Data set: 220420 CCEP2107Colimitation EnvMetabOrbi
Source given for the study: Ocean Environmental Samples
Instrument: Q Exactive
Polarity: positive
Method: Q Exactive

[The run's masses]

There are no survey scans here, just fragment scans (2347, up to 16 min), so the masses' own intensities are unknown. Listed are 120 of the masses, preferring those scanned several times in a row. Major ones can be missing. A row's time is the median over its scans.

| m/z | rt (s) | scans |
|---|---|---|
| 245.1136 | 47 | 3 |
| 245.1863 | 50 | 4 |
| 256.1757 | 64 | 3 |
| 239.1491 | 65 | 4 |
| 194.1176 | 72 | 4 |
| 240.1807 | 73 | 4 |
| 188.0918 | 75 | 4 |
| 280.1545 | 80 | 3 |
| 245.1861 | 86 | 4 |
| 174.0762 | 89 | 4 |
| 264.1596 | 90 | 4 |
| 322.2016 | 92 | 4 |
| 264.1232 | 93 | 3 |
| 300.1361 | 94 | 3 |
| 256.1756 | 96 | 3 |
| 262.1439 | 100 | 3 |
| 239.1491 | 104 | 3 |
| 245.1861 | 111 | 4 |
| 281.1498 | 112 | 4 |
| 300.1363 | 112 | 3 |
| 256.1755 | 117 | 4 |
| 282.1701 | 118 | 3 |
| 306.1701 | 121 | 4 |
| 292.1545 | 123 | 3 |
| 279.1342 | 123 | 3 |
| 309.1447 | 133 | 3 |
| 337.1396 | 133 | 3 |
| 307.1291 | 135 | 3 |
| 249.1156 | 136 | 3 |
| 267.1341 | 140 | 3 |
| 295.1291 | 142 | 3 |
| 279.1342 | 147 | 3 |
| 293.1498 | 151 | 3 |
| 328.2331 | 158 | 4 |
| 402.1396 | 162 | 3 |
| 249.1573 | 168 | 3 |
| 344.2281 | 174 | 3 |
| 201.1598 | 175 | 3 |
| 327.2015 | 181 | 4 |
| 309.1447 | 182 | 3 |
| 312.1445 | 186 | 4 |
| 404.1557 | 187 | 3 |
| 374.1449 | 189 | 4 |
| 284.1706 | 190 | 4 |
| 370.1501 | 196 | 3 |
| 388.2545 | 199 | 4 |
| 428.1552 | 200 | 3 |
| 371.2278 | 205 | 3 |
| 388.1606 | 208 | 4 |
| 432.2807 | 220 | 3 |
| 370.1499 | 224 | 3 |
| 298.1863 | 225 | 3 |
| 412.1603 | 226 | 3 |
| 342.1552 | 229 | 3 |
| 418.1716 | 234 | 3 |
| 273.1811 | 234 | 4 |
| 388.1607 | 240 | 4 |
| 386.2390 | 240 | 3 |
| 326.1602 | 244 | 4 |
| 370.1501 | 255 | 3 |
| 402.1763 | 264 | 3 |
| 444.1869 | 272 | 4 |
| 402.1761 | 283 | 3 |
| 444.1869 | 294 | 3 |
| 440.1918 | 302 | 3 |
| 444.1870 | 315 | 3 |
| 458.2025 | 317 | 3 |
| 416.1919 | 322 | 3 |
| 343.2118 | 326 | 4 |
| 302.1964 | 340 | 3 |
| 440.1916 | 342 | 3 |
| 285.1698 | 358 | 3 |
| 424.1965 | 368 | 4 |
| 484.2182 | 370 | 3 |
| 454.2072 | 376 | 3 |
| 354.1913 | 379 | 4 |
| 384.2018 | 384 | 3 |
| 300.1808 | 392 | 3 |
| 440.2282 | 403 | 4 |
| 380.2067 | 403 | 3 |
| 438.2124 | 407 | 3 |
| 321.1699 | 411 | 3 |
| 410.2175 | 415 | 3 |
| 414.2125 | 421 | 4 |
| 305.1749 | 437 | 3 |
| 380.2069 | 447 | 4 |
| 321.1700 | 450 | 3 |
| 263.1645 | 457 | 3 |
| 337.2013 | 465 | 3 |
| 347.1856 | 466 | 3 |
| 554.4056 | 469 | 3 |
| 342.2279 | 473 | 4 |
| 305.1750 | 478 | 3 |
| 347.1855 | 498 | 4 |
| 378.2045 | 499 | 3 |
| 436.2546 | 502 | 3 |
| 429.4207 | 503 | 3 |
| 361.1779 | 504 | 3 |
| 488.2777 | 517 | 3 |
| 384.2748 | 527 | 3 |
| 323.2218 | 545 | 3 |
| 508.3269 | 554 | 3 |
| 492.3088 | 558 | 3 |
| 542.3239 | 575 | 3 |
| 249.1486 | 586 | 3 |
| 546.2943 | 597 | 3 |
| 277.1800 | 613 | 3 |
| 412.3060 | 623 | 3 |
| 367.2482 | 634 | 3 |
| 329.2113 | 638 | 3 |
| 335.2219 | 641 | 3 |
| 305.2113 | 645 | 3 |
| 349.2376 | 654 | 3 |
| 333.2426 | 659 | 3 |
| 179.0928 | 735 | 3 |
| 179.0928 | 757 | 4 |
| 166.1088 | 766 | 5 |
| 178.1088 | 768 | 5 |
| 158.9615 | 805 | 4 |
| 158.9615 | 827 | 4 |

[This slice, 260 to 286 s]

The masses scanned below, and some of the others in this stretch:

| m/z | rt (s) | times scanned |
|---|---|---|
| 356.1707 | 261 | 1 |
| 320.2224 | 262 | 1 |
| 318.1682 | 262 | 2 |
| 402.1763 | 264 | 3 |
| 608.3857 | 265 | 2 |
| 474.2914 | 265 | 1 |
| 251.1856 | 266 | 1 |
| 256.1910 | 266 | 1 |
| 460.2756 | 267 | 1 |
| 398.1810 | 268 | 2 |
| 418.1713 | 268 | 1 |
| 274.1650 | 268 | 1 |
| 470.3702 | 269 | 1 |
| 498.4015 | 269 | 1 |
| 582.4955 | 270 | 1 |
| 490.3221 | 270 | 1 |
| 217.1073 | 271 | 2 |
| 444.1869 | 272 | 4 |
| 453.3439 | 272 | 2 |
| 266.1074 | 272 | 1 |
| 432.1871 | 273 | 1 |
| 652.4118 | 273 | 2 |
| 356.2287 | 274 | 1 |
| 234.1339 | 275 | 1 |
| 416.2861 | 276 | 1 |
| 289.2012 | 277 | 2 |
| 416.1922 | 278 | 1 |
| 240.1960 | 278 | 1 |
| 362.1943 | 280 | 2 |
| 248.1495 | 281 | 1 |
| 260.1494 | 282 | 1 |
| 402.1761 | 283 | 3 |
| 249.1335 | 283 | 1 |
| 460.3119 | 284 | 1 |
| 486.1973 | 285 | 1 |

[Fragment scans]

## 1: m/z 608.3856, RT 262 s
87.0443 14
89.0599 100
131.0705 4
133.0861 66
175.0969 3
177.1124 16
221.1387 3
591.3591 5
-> [M+NH4]+ of C26H54O14. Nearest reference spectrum HO-PEG13-OH, OCCOCCOCCOCCOCCOCCOCCOCCOCCOCCOCCOCCOCCO; the fit is partial, so an isomer is as likely.
Annotated peaks:
87.0443 C4H7O2+
89.0599 C4H9O2+
133.0861 C6H13O3+
177.1124 C8H17O4+
221.1387 C10H21O5+

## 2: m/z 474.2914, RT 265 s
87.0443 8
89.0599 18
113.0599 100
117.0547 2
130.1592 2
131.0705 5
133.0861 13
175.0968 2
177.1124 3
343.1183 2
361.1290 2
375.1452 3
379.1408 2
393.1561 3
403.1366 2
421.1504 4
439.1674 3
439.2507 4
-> C20H44NO11+; most likely C20H40O11 as [M+NH4]+. No structure assigned. (p = 0.95).
Annotated peaks:
87.0443 C4H7O2+
89.0599 C4H9O2+
113.0599 C6H9O2+
131.0705 C6H11O3+
133.0861 C6H13O3+

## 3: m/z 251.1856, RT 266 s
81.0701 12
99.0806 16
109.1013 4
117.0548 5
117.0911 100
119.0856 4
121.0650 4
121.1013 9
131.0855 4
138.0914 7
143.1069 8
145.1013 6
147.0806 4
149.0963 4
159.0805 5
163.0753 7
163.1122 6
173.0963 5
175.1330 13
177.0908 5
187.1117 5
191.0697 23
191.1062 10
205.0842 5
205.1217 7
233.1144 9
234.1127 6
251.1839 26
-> C12H27O5+; most likely C12H26O5 as [M+H]+. No structure assigned. (p = 0.97). Likely class: Organooxygen compounds.
Annotated peaks:
81.0701 C6H9+
99.0806 C6H11O+
109.1013 C8H13+
117.0548 C5H9O3+
117.0911 C6H13O2+ (loss of C6H14O3)
119.0856 C9H11+
121.0650 C8H9O+
121.1013 C9H13+
131.0855 C10H11+
149.0963 C10H13O+
163.1122 C11H15O+
175.1330 C9H19O3+ (loss of C3H8O2)
251.1839 C12H27O5+ precursor

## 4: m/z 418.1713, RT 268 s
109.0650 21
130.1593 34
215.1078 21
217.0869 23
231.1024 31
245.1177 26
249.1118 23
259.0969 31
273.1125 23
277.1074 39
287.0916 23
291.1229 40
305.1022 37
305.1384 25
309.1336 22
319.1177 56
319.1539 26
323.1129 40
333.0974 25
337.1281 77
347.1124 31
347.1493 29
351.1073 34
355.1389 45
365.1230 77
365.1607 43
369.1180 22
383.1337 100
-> Ion formula C18H28NO10+; adduct and structure open. (p = 0.99).
Annotated peaks:
109.0650 C7H9O+
215.1078 C14H15O2+
217.0869 C13H13O3+
245.1177 C15H17O3+
249.1118 C14H17O4+ (loss of C4H11NO6)
259.0969 C15H15O4+
273.1125 C16H17O4+
277.1074 C15H17O5+
287.0916 C16H15O5+
291.1229 C16H19O5+
305.1022 C16H17O6+
305.1384 C17H21O5+
309.1336 C16H21O6+ (loss of C2H7NO4)
319.1177 C17H19O6+
323.1129 C16H19O7+
333.0974 C17H17O7+
337.1281 C17H21O7+
347.1124 C18H19O7+
351.1073 C17H19O8+
355.1389 C17H23O8+ (loss of CH5NO2)
365.1230 C18H21O8+ (loss of 2 H2O + NH3)
369.1180 C17H21O9+
383.1337 C18H23O9+ (loss of H2O + NH3)

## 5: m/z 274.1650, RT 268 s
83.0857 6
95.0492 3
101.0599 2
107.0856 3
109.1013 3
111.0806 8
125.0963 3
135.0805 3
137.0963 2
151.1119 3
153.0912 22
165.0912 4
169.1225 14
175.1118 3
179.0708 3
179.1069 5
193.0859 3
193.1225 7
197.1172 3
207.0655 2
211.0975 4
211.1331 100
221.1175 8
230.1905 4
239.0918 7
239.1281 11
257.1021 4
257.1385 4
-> C13H24NO5+; most likely C13H20O5 as [M+NH4]+. No structure assigned. (p = 0.96).
Annotated peaks:
83.0857 C6H11+ (loss of C7H13NO5)
111.0806 C7H11O+ (loss of C6H13NO4)
153.0912 C9H13O2+ (loss of C4H11NO3)
169.1225 C10H17O2+ (loss of C3H7NO3)
179.1069 C11H15O2+
193.1225 C12H17O2+
211.0975 C11H15O4+
211.1331 C12H19O3+ (loss of CH5NO2)
221.1175 C13H17O3+ (loss of 2 H2O + NH3)
239.1281 C13H19O4+ (loss of H2O + NH3)

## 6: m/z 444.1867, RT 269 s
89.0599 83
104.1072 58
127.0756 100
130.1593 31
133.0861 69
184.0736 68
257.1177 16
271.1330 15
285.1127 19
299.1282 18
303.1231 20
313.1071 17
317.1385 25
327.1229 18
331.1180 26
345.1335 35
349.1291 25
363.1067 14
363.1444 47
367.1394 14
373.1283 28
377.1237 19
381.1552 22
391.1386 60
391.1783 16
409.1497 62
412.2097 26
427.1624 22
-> Level 4: C20H30NO10+.
Annotated peaks:
89.0599 C4H9O2+
127.0756 C7H11O2+
133.0861 C6H13O3+
271.1330 C17H19O3+
285.1127 C17H17O4+
299.1282 C18H19O4+
303.1231 C17H19O5+
313.1071 C18H17O5+
317.1385 C18H21O5+
327.1229 C19H19O5+
331.1180 C18H19O6+
345.1335 C19H21O6+
349.1291 C18H21O7+
363.1067 C18H19O8+
363.1444 C19H23O7+
367.1394 C18H23O8+ (loss of C2H7NO2)
373.1283 C20H21O7+
377.1237 C19H21O8+
381.1552 C19H25O8+ (loss of CH5NO2)
391.1386 C20H23O8+ (loss of 2 H2O + NH3)
409.1497 C20H25O9+ (loss of H2O + NH3)

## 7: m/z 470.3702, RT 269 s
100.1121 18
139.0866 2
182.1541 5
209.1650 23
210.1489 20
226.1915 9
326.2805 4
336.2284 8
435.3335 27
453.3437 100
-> [M+NH4]+ of C24H44N4O4; best candidate, uncertain: O=C1CCCCC(=O)NCCCCCCNC(=O)CCCCC(=O)NCCCCCCN1. (p = 0.68). Likely class: Lactams.
Candidates for C24H44N4O4 [M+NH4]+, with the chance of each:
O=C1CCCCC(=O)NCCCCCCNC(=O)CCCCC(=O)NCCCCCCN1, p=68%
none of these, p=32%
Annotated peaks:
100.1121 C6H14N+
182.1541 C11H20NO+
209.1650 C12H21N2O+
210.1489 C12H20NO2+
226.1915 C12H24N3O+
435.3335 C24H43N4O3+ (loss of H2O + NH3)
453.3437 C24H45N4O4+ (loss of NH3)

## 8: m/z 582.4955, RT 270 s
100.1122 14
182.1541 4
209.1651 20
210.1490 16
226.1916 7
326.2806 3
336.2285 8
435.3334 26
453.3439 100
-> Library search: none. No formula scored well. Low-mass fragments fit 100.1122 C6H14N+.

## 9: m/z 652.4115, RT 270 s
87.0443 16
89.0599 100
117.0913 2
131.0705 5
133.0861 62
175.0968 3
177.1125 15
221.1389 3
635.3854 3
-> Tentative: HO-PEG14-OH (C28H58O15, [M+NH4]+), OCCOCCOCCOCCOCCOCCOCCOCCOCCOCCOCCOCCOCCOCCO, or a close isomer.
Annotated peaks:
87.0443 C4H7O2+
89.0599 C4H9O2+
117.0913 C6H13O2+
131.0705 C6H11O3+
133.0861 C6H13O3+
175.0968 C8H15O4+
177.1125 C8H17O4+
221.1389 C10H21O5+
635.3854 C28H59O15+ (loss of NH3)

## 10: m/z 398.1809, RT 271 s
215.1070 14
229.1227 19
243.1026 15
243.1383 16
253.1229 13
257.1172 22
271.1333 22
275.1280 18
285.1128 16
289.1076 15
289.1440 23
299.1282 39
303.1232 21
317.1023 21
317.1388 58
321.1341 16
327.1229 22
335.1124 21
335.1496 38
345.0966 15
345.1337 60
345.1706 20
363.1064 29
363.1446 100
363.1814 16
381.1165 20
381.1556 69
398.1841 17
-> C19H28NO8+; most likely C19H24O8 as [M+NH4]+. No structure assigned. (p = 0.98).
Annotated peaks:
215.1070 C14H15O2+ (loss of C5H13NO6)
229.1227 C15H17O2+ (loss of C4H11NO6)
243.1383 C16H19O2+ (loss of C3H9NO6)
253.1229 C17H17O2+
257.1172 C16H17O3+
271.1333 C17H19O3+
275.1280 C16H19O4+ (loss of C3H9NO4)
285.1128 C17H17O4+
289.1076 C16H17O5+
289.1440 C17H21O4+ (loss of C2H7NO4)
299.1282 C18H19O4+
303.1232 C17H19O5+
317.1023 C17H17O6+
317.1388 C18H21O5+
321.1341 C17H21O6+ (loss of C2H7NO2)
327.1229 C19H19O5+
335.1124 C17H19O7+
335.1496 C18H23O6+ (loss of CH5NO2)
345.1337 C19H21O6+ (loss of 2 H2O + NH3)
363.1446 C19H23O7+ (loss of H2O + NH3)
381.1556 C19H25O8+ (loss of NH3)
398.1841 C19H28NO8+ precursor

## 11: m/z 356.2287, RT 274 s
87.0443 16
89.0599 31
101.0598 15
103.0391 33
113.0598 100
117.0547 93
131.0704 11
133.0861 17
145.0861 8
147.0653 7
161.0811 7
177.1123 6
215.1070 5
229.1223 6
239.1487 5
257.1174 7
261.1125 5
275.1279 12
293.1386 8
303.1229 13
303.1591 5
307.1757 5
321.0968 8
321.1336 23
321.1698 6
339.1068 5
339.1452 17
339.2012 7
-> C15H34NO8+; most likely C15H30O8 as [M+NH4]+. No structure assigned. (p = 0.95).
Annotated peaks:
87.0443 C4H7O2+
89.0599 C4H9O2+
101.0598 C5H9O2+
103.0391 C4H7O3+
113.0598 C6H9O2+
117.0547 C5H9O3+
131.0704 C6H11O3+
133.0861 C6H13O3+
145.0861 C7H13O3+
147.0653 C6H11O4+
161.0811 C7H13O4+
177.1123 C8H17O4+ (loss of C7H17NO4)
239.1487 C10H23O6+ (loss of C5H11NO2)
307.1757 C14H27O7+
339.2012 C15H31O8+ (loss of NH3)

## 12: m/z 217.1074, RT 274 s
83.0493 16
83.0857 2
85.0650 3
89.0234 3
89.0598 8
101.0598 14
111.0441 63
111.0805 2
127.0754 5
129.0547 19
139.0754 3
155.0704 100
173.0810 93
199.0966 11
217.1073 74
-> Ion formula C10H17O5+; adduct and structure open. (p = 0.99).
Annotated peaks:
83.0493 C5H7O+ (loss of C5H10O4)
89.0598 C4H9O2+ (loss of C6H8O3)
101.0598 C5H9O2+ (loss of C5H8O3)
111.0441 C6H7O2+ (loss of C4H10O3)
127.0754 C7H11O2+ (loss of C3H6O3)
129.0547 C6H9O3+ (loss of C4H8O2)
155.0704 C8H11O3+ (loss of C2H6O2)
173.0810 C8H13O4+ (loss of C2H4O)
199.0966 C10H15O4+ (loss of H2O)
217.1073 C10H17O5+ precursor

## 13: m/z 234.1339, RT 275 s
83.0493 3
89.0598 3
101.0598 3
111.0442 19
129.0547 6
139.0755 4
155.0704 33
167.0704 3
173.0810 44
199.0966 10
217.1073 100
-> Ion formula C10H20NO5+; adduct and structure open. (p = 1.00).
Annotated peaks:
111.0442 C6H7O2+
129.0547 C6H9O3+ (loss of C4H11NO2)
139.0755 C8H11O2+
155.0704 C8H11O3+
173.0810 C8H13O4+ (loss of C2H7NO)
199.0966 C10H15O4+ (loss of H2O + NH3)
217.1073 C10H17O5+ (loss of NH3)

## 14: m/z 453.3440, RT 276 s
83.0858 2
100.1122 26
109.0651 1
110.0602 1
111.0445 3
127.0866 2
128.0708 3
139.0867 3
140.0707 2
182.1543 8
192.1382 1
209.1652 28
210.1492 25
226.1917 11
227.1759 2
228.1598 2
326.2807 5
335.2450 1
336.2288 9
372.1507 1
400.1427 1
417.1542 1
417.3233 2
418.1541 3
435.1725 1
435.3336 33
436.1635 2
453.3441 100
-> Comes out with scan 7, and together they fit one molecule, C24H44N4O4, as [M+NH4]+ there and [M+H]+ here. That would make the ion C24H45N4O4+.
Annotated peaks:
83.0858 C6H11+
100.1122 C6H14N+
111.0445 C6H7O2+
127.0866 C6H11N2O+
128.0708 C6H10NO2+
139.0867 C7H11N2O+
140.0707 C7H10NO2+
182.1543 C11H20NO+
209.1652 C12H21N2O+
210.1492 C12H20NO2+
226.1917 C12H24N3O+
227.1759 C12H23N2O2+
228.1598 C12H22NO3+
326.2807 C18H36N3O2+ (loss of C6H9NO2)
335.2450 C18H31N4O2+ (loss of C6H14O2)
336.2288 C18H30N3O3+ (loss of C6H15NO)
417.3233 C24H41N4O2+ (loss of 2 H2O)
435.3336 C24H43N4O3+ (loss of H2O)
453.3441 C24H45N4O4+ precursor

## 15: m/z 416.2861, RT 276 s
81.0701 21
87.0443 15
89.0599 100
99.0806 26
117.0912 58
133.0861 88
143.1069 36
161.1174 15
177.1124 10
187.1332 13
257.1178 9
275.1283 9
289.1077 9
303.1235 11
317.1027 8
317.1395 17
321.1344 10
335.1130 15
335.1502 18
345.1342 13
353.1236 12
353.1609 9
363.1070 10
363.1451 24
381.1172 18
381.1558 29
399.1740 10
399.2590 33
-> C18H42NO9+; most likely C18H38O9 as [M+NH4]+. No structure assigned. (p = 0.99). Likely class: Organooxygen compounds.
Annotated peaks:
81.0701 C6H9+
87.0443 C4H7O2+
89.0599 C4H9O2+
99.0806 C6H11O+
117.0912 C6H13O2+
133.0861 C6H13O3+
143.1069 C8H15O2+
161.1174 C8H17O3+
177.1124 C8H17O4+
187.1332 C10H19O3+
399.2590 C18H39O9+ (loss of NH3)

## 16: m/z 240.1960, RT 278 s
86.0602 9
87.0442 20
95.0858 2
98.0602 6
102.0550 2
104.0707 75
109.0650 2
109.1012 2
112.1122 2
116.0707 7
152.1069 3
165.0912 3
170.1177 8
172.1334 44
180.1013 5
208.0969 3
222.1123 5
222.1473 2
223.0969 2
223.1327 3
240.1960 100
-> C14H26NO2+; most likely C14H25NO2 as [M+H]+. No structure assigned. (p = 0.91).
Candidates for C14H25NO2 [M+H]+, with the chance of each:
CC(C)=CCN(CC=C(C)C)CCCC(=O)O (in silico), p=11%
none of these, p=89%
Annotated peaks:
86.0602 C4H8NO+ (loss of C10H18O)
87.0442 C4H7O2+ (loss of C10H19N)
98.0602 C5H8NO+ (loss of C9H18O)
104.0707 C4H10NO2+ (loss of C10H16)
116.0707 C5H10NO2+ (loss of C9H16)
170.1177 C9H16NO2+ (loss of C5H10)
172.1334 C9H18NO2+ (loss of C5H8)
240.1960 C14H26NO2+ precursor

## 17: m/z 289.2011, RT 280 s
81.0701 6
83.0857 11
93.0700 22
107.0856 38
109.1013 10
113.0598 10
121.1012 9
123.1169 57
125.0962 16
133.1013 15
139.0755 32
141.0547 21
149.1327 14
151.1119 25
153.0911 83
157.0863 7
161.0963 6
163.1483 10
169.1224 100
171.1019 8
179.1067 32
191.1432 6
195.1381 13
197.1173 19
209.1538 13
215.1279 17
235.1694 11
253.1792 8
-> C15H29O5+; most likely C15H28O5 as [M+H]+. No structure assigned. (p = 0.91).
Annotated peaks:
81.0701 C6H9+
83.0857 C6H11+
93.0700 C7H9+
107.0856 C8H11+
109.1013 C8H13+ (loss of C7H16O5)
113.0598 C6H9O2+ (loss of C9H20O3)
121.1012 C9H13+
123.1169 C9H15+ (loss of C6H14O5)
125.0962 C8H13O+ (loss of C7H16O4)
133.1013 C10H13+
139.0755 C8H11O2+
141.0547 C7H9O3+
149.1327 C11H17+
151.1119 C10H15O+
153.0911 C9H13O2+
157.0863 C8H13O3+ (loss of C7H16O2)
163.1483 C12H19+
169.1224 C10H17O2+ (loss of C5H12O3)
171.1019 C9H15O3+ (loss of C6H14O2)
191.1432 C13H19O+
195.1381 C12H19O2+
209.1538 C13H21O2+
215.1279 C11H19O4+ (loss of C4H10O)
235.1694 C15H23O2+ (loss of 3 H2O)
253.1792 C15H25O3+ (loss of 2 H2O)

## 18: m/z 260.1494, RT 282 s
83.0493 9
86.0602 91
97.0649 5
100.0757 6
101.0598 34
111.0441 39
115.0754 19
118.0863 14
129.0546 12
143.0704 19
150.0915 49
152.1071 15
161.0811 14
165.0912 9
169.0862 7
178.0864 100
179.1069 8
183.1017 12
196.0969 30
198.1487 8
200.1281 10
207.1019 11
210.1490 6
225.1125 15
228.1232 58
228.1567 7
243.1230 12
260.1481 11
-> Ion formula C12H22NO5+; adduct and structure open. (p = 1.00).
Annotated peaks:
83.0493 C5H7O+ (loss of C7H15NO4)
86.0602 C4H8NO+ (loss of C8H14O4)
97.0649 C6H9O+ (loss of C6H13NO4)
100.0757 C5H10NO+ (loss of C7H12O4)
101.0598 C5H9O2+ (loss of C7H13NO3)
111.0441 C6H7O2+ (loss of C6H15NO3)
115.0754 C6H11O2+ (loss of C6H11NO3)
118.0863 C5H12NO2+ (loss of C7H10O3)
129.0546 C6H9O3+ (loss of C6H13NO2)
143.0704 C7H11O3+ (loss of C5H11NO2)
150.0915 C9H12NO+
152.1071 C9H14NO+ (loss of C3H8O4)
161.0811 C7H13O4+ (loss of C5H9NO)
165.0912 C10H13O2+
169.0862 C9H13O3+ (loss of C3H9NO2)
178.0864 C10H12NO2+
179.1069 C11H15O2+
183.1017 C10H15O3+ (loss of C2H7NO2)
196.0969 C10H14NO3+
198.1487 C11H20NO2+ (loss of CH2O3)
200.1281 C10H18NO3+ (loss of C2H4O2)
207.1019 C12H15O3+ (loss of 2 H2O + NH3)
225.1125 C12H17O4+ (loss of H2O + NH3)
228.1232 C11H18NO4+ (loss of CH4O)
243.1230 C12H19O5+ (loss of NH3)
260.1481 C12H22NO5+ precursor

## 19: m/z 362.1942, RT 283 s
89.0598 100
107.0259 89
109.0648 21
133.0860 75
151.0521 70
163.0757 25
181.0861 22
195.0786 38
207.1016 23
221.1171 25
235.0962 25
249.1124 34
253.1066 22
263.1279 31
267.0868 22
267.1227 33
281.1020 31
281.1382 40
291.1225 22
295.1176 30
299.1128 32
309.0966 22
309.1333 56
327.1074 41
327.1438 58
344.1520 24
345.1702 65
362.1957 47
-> Ion formula C14H33ClNO7+; adduct and structure open. (p = 0.91).
Annotated peaks:
89.0598 C4H9O2+
107.0259 C4H8ClO+
109.0648 C7H9O+
133.0860 C6H13O3+
151.0521 C6H12ClO2+
163.0757 C10H11O2+
181.0861 C10H13O3+
195.0786 C8H16ClO3+
362.1957 C14H33ClNO7+ precursor

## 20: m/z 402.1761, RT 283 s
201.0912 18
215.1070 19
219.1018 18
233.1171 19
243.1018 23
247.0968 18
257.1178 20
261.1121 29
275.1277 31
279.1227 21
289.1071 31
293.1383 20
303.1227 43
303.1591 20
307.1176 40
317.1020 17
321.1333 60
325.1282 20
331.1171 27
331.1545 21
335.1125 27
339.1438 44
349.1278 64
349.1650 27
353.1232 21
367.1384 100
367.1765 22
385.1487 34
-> C18H28NO9+; most likely C18H24O9 as [M+NH4]+. No structure assigned. (p = 0.96).
Annotated peaks:
201.0912 C13H13O2+
215.1070 C14H15O2+
219.1018 C13H15O3+ (loss of C5H13NO6)
233.1171 C14H17O3+ (loss of C4H11NO6)
243.1018 C15H15O3+
257.1178 C16H17O3+
261.1121 C15H17O4+
275.1277 C16H19O4+
279.1227 C15H19O5+ (loss of C3H9NO4)
289.1071 C16H17O5+
293.1383 C16H21O5+ (loss of C2H7NO4)
303.1227 C17H19O5+
307.1176 C16H19O6+
317.1020 C17H17O6+
321.1333 C17H21O6+
325.1282 C16H21O7+ (loss of C2H7NO2)
331.1171 C18H19O6+
335.1125 C17H19O7+
339.1438 C17H23O7+ (loss of CH5NO2)
349.1278 C18H21O7+ (loss of 2 H2O + NH3)
353.1232 C17H21O8+
367.1384 C18H23O8+ (loss of H2O + NH3)
385.1487 C18H25O9+ (loss of NH3)

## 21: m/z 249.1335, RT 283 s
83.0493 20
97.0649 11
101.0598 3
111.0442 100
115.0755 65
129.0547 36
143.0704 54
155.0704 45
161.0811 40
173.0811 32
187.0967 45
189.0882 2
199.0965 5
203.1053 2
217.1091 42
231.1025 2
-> C11H21O6+; most likely C11H20O6 as [M+H]+. No structure assigned. (p = 0.99).
Candidates for C11H20O6 [M+H]+, with the chance of each:
6-O-[2-(2-hydroxyethoxy)ethyl] 1-O-methyl hexanedioate, COC(=O)CCCCC(=O)OCCOCCO (in silico), p=13%
O=C(O)CCCCCC(=O)OCCOCCO (in silico), p=4%
none of these, p=83%
Annotated peaks:
83.0493 C5H7O+ (loss of C6H14O5)
97.0649 C6H9O+ (loss of C5H12O5)
111.0442 C6H7O2+
115.0755 C6H11O2+ (loss of C5H10O4)
129.0547 C6H9O3+ (loss of C5H12O3)
143.0704 C7H11O3+ (loss of C4H10O3)
155.0704 C8H11O3+
161.0811 C7H13O4+ (loss of C4H8O2)
173.0811 C8H13O4+ (loss of C3H8O2)
187.0967 C9H15O4+ (loss of C2H6O2)
199.0965 C10H15O4+

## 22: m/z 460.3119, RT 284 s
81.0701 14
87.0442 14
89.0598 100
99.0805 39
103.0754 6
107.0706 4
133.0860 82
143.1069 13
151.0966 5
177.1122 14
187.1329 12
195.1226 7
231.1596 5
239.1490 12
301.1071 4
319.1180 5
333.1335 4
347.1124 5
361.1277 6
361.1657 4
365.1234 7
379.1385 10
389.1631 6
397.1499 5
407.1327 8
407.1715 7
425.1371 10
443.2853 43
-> C20H46NO10+; most likely C20H42O10 as [M+NH4]+. No structure assigned. (p = 0.99).
Annotated peaks:
81.0701 C6H9+
87.0442 C4H7O2+
89.0598 C4H9O2+
99.0805 C6H11O+
103.0754 C5H11O2+
107.0706 C4H11O3+
133.0860 C6H13O3+
143.1069 C8H15O2+
151.0966 C6H15O4+
177.1122 C8H17O4+
187.1329 C10H19O3+
195.1226 C8H19O5+
231.1596 C12H23O4+
239.1490 C10H23O6+
443.2853 C20H43O10+ (loss of NH3)

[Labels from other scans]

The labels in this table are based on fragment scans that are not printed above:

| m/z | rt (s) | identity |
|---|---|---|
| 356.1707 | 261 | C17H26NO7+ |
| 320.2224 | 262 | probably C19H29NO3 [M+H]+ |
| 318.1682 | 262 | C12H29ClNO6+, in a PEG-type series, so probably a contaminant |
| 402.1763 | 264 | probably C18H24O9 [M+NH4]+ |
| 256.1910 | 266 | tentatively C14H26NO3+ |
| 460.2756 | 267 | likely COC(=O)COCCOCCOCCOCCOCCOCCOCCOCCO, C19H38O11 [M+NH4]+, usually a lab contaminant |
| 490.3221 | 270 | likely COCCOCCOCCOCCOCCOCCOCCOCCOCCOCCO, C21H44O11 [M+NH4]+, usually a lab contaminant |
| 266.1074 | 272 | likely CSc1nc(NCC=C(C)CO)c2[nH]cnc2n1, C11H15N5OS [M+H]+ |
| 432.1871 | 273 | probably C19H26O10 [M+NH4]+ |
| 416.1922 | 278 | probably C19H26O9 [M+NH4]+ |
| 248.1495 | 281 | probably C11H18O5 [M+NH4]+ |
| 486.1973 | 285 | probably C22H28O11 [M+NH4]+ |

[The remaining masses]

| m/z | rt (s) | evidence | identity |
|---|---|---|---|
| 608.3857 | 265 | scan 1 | tentatively HO-PEG13-OH or an isomer, C26H54O14 [M+NH4]+, usually a lab contaminant |
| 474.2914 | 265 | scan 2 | probably C20H40O11 [M+NH4]+, in a PEG-type series, so probably a contaminant |
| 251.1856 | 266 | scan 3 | probably C12H26O5 [M+H]+ |
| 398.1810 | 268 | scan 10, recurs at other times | probably C19H24O8 [M+NH4]+ (perhaps background, or a peak's tail) |
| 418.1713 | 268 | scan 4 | C18H28NO10+ |
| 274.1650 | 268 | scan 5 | probably C13H20O5 [M+NH4]+ |
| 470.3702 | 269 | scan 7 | tentatively O=C1CCCCC(=O)NCCCCCCNC(=O)CCCCC(=O)NCCCCCCN1, C24H44N4O4 [M+NH4]+, usually a lab contaminant |
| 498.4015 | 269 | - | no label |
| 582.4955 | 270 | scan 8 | no label |
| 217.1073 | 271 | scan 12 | C10H17O5+ |
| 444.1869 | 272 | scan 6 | C20H30NO10+ |
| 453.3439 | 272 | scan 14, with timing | probably [M+H]+ of the molecule that gives 470.3702 (tentatively O=C1CCCCC(=O)NCCCCCCNC(=O)CCCCC(=O)NCCCCCCN1), usually a lab contaminant |
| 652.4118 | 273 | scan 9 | tentatively HO-PEG14-OH or an isomer, C28H58O15 [M+NH4]+, usually a lab contaminant |
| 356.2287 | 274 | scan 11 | probably C15H30O8 [M+NH4]+ |
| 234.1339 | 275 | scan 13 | C10H20NO5+ |
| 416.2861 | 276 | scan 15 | probably C18H38O9 [M+NH4]+, in a PEG-type series, so probably a contaminant |
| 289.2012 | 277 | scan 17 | probably C15H28O5 [M+H]+ |
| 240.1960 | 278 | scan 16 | probably C14H25NO2 [M+H]+ |
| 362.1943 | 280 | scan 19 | C14H33ClNO7+, in a PEG-type series, so probably a contaminant |
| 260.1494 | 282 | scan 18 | C12H22NO5+ |
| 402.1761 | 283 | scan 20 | probably C18H24O9 [M+NH4]+ |
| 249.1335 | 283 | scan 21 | probably C11H20O6 [M+H]+ |
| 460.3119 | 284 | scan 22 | probably C20H42O10 [M+NH4]+, in a PEG-type series, so probably a contaminant |

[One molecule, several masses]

- At 269 s, 2 masses probably come from one molecule, tentatively O=C1CCCCC(=O)NCCCCCCNC(=O)CCCCC(=O)NCCCCCCN1 (C24H44N4O4), usually a lab contaminant: 470.3702 [M+NH4]+ and 453.3439 [M+H]+.